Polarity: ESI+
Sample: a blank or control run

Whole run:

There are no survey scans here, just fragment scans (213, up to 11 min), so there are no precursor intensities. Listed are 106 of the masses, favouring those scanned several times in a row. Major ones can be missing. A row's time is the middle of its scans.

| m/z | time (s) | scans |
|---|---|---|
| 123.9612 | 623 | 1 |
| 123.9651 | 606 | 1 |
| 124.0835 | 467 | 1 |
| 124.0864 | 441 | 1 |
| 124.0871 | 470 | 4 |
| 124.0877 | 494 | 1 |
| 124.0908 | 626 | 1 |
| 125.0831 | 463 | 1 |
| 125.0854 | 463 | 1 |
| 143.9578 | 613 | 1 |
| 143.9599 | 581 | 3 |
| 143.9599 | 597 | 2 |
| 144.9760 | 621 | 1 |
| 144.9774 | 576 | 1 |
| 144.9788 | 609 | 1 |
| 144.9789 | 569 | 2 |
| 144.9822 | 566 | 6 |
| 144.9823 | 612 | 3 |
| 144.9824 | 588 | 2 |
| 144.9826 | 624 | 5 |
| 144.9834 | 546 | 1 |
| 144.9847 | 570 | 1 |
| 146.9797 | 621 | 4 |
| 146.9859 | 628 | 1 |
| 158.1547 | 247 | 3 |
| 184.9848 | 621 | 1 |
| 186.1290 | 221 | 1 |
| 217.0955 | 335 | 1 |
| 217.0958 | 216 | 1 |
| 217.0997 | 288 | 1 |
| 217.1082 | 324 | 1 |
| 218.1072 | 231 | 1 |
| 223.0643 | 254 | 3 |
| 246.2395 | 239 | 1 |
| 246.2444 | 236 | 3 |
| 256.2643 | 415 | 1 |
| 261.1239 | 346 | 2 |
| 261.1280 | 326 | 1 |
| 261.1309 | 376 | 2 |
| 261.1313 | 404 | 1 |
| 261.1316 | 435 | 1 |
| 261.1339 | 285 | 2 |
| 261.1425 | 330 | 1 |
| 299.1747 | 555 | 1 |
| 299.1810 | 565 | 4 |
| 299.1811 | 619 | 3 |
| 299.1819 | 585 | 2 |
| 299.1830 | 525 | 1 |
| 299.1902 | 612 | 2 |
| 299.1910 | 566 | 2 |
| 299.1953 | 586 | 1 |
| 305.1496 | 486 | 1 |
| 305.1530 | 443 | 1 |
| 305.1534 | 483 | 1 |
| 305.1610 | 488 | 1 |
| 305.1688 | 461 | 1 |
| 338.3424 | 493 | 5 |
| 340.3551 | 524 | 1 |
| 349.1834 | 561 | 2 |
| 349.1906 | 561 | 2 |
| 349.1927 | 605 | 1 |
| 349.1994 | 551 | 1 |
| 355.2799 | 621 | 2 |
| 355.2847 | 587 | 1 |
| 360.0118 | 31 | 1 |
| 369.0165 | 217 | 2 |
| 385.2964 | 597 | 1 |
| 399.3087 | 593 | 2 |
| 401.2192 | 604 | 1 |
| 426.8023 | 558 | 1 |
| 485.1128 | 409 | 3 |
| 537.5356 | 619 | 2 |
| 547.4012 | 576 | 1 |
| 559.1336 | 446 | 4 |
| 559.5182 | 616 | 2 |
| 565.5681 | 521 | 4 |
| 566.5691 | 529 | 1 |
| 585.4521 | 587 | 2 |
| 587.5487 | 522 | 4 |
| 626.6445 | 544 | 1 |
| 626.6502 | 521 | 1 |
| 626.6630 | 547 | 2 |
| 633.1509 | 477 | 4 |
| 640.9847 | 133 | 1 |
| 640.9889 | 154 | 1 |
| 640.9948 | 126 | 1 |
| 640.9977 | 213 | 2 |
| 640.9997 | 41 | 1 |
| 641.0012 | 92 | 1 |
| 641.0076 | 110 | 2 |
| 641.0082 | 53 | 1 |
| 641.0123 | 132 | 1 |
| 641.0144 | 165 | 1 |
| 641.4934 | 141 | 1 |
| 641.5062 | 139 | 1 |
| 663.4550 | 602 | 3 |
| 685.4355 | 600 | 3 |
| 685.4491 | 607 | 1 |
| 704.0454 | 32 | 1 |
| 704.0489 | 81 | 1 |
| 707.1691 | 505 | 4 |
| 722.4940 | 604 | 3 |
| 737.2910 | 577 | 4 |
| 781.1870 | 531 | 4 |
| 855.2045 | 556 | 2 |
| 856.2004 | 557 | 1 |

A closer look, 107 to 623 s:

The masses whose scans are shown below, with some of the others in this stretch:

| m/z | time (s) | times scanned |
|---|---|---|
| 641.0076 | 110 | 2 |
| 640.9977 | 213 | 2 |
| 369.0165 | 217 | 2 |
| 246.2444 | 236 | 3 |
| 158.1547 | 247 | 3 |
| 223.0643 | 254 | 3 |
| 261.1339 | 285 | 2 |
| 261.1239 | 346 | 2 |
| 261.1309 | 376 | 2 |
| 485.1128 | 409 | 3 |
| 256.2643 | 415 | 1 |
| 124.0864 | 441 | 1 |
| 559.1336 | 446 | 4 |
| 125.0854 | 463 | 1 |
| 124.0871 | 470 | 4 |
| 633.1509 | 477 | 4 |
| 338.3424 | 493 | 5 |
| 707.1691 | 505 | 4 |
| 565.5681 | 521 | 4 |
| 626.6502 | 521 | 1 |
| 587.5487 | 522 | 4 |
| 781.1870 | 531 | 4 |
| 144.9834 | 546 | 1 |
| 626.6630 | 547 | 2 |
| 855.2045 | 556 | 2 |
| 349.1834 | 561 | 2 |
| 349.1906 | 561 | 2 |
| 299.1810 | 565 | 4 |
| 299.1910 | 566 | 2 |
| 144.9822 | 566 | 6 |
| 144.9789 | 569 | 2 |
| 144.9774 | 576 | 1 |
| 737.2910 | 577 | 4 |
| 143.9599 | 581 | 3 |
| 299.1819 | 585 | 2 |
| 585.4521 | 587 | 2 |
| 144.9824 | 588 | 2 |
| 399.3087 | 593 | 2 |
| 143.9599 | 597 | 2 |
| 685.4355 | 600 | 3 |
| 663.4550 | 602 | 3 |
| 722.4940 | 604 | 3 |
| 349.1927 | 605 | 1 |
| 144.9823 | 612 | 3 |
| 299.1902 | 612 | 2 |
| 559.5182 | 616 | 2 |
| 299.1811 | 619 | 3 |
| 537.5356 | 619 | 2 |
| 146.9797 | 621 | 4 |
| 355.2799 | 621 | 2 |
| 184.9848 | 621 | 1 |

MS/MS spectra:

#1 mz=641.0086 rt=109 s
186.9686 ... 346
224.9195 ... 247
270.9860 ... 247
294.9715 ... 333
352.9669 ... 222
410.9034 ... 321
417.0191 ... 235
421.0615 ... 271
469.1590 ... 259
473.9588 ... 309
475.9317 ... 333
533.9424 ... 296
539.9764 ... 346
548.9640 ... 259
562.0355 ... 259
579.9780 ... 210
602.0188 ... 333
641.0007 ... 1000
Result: Reads as inorganic or metal-containing ion.

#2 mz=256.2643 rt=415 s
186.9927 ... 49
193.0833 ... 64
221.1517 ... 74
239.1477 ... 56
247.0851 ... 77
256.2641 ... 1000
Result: Best ion formula, uncertain: C16H34NO+. A better scan would help confirm this.

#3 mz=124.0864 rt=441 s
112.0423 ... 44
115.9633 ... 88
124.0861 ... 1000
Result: Best ion formula, uncertain: C6H10N3+. A better scan would help confirm this.

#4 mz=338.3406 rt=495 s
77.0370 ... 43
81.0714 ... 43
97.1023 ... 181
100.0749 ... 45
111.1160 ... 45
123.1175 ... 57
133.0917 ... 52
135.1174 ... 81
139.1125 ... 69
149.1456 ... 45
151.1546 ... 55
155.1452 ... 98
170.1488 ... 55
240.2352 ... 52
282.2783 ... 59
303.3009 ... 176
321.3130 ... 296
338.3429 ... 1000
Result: Precursor loses NH3 to 321.3130, C4H8 to 282.2783. Best ion formula, uncertain: C22H44NO+.

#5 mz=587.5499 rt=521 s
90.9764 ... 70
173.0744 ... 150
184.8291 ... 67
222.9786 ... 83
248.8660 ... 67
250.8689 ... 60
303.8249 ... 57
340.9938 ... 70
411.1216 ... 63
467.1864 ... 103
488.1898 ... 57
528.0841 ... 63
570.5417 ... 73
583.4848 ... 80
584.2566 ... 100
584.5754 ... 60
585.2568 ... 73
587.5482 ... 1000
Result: Best ion formula, uncertain: C36H72N2NaO2+. This ion alone may not settle the call.

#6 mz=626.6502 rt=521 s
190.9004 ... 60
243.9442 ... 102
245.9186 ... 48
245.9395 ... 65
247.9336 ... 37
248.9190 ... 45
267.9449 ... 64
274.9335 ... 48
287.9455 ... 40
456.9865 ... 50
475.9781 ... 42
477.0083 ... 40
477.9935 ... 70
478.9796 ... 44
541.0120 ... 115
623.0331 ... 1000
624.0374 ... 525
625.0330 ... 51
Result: Reads as inorganic or metal-containing ion.

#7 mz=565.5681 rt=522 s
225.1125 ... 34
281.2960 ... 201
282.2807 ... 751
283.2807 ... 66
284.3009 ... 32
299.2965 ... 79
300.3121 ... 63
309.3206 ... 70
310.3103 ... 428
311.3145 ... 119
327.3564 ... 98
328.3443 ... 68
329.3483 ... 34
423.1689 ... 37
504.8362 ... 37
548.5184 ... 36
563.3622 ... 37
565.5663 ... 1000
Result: Composition C36H73N2O2+; not identified further. A better scan would help confirm this.

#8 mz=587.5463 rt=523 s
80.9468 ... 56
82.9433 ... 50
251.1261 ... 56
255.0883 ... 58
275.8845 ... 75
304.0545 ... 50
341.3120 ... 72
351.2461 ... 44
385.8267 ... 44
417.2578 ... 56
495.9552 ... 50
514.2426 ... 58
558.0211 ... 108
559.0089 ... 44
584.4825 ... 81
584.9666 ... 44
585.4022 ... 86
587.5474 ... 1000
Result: Best ion formula, uncertain: C36H72N2NaO2+. This ion alone may not settle the call.

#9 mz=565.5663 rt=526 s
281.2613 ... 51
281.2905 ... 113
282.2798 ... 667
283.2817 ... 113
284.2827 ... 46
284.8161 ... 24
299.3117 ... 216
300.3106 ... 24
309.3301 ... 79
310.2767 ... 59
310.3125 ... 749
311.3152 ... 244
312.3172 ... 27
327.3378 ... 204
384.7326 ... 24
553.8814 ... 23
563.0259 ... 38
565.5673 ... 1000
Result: Composition C36H73N2O2+; not identified further. A better scan would help confirm this.

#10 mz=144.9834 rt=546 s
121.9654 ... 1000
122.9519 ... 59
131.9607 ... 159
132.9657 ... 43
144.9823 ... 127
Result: Best ion formula, uncertain: C5H2N2NaS+. A better scan would help confirm this. Much of the strong signal is not assigned to this ion.

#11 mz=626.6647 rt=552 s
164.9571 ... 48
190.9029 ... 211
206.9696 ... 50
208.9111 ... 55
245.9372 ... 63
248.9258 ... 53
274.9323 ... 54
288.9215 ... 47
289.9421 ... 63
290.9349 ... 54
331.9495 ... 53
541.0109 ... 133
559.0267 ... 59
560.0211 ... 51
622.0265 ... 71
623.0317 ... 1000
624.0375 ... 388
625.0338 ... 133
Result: Reads as inorganic or metal-containing ion.

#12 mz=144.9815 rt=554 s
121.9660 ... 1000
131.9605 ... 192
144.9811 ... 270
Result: Best ion formula, uncertain: C2H7ClO3P+. A better scan would help confirm this. Much of the strong signal is not assigned to this ion.

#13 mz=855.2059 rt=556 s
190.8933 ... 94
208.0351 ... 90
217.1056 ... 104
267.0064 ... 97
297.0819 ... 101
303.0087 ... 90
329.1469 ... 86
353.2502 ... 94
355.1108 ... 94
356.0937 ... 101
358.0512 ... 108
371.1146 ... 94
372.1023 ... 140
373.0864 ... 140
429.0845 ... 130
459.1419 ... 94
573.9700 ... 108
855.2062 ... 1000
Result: Best ion formula, uncertain: C42H40NaO18+. A better scan would help confirm this.

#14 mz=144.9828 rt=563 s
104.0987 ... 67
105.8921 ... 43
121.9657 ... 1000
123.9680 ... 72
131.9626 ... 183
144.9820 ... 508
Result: Reads as inorganic or metal-containing ion.

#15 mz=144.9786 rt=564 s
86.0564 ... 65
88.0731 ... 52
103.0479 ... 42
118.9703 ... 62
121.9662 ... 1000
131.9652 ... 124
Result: Reads as inorganic or metal-containing ion. A better scan would help confirm this.

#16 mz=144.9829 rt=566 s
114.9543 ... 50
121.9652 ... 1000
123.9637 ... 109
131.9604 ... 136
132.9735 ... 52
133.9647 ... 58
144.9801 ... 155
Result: Reads as inorganic or metal-containing ion.

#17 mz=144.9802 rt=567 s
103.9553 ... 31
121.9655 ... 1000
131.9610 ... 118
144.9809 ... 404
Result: Reads as inorganic or metal-containing ion.

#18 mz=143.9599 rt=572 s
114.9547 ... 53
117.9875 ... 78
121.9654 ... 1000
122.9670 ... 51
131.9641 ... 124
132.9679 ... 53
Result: Reads as inorganic or metal-containing ion.

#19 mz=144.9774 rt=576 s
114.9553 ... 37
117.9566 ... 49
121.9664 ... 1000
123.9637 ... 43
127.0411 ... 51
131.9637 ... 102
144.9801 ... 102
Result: Reads as inorganic or metal-containing ion.

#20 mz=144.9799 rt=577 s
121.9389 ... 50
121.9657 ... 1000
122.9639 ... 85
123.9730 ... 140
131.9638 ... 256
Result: Reads as inorganic or metal-containing ion. A better scan would help confirm this.

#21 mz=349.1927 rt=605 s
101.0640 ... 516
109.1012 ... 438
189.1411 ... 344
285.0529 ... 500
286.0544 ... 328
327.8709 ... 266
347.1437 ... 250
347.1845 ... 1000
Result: Best ion formula, uncertain: C22H25N2O2+. A better scan would help confirm this.

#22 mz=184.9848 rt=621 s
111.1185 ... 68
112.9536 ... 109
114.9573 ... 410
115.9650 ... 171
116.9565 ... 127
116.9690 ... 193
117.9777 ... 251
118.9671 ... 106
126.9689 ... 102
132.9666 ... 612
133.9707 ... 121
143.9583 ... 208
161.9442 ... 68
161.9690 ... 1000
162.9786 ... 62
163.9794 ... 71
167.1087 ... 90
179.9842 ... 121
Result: Reads as inorganic or metal-containing ion.

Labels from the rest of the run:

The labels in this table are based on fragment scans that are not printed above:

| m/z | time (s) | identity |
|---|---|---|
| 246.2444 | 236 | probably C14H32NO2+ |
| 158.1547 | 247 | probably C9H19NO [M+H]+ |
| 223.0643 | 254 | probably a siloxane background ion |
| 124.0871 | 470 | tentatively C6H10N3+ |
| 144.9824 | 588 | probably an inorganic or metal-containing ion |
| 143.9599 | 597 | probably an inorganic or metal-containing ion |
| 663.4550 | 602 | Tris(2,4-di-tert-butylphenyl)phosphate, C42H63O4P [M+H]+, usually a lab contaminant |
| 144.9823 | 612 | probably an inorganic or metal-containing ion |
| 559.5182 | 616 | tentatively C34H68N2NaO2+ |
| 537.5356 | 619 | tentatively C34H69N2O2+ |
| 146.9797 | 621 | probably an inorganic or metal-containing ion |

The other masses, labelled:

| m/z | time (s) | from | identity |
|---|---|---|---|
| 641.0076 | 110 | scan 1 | probably an inorganic or metal-containing ion |
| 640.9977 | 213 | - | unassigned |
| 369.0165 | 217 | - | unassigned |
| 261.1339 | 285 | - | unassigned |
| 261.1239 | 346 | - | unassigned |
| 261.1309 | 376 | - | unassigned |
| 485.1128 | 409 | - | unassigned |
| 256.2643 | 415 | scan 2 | tentatively C16H34NO+ |
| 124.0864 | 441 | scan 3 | tentatively C6H10N3+ |
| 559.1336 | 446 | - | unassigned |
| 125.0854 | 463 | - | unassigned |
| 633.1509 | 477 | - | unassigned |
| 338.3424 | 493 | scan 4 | tentatively C22H44NO+ |
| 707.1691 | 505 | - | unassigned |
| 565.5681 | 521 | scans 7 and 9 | probably C36H73N2O2+ |
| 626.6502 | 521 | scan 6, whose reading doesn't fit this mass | unassigned |
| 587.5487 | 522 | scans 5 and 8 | tentatively C36H72N2NaO2+ |
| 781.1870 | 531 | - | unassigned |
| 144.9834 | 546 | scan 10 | tentatively C5H2N2NaS+ (the spectrum may be mixed) |
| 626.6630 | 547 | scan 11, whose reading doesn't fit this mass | unassigned |
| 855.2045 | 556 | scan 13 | tentatively C42H40NaO18+ |
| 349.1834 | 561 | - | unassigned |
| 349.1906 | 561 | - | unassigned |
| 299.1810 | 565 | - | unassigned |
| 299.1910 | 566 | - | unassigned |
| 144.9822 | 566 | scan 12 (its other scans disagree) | tentatively C2H7ClO3P+ (the spectrum may be mixed) |
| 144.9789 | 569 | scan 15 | probably an inorganic or metal-containing ion |
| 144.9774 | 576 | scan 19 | probably an inorganic or metal-containing ion |
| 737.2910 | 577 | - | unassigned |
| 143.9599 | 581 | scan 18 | probably an inorganic or metal-containing ion |
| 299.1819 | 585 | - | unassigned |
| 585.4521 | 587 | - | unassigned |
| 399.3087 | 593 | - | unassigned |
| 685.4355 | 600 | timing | probably [M+Na]+ of the molecule that gives 663.4550 (Tris(2,4-di-tert-butylphenyl)phosphate), usually a lab contaminant |
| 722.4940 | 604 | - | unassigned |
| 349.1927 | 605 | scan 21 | tentatively C22H25N2O2+ |
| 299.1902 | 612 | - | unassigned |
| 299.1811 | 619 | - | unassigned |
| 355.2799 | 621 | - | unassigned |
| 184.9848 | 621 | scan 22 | probably an inorganic or metal-containing ion |

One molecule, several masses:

- At 602 s, 2 masses probably come from one molecule, Tris(2,4-di-tert-butylphenyl)phosphate (C42H63O4P), usually a lab contaminant: 663.4550 [M+H]+ and 685.4355 [M+Na]+.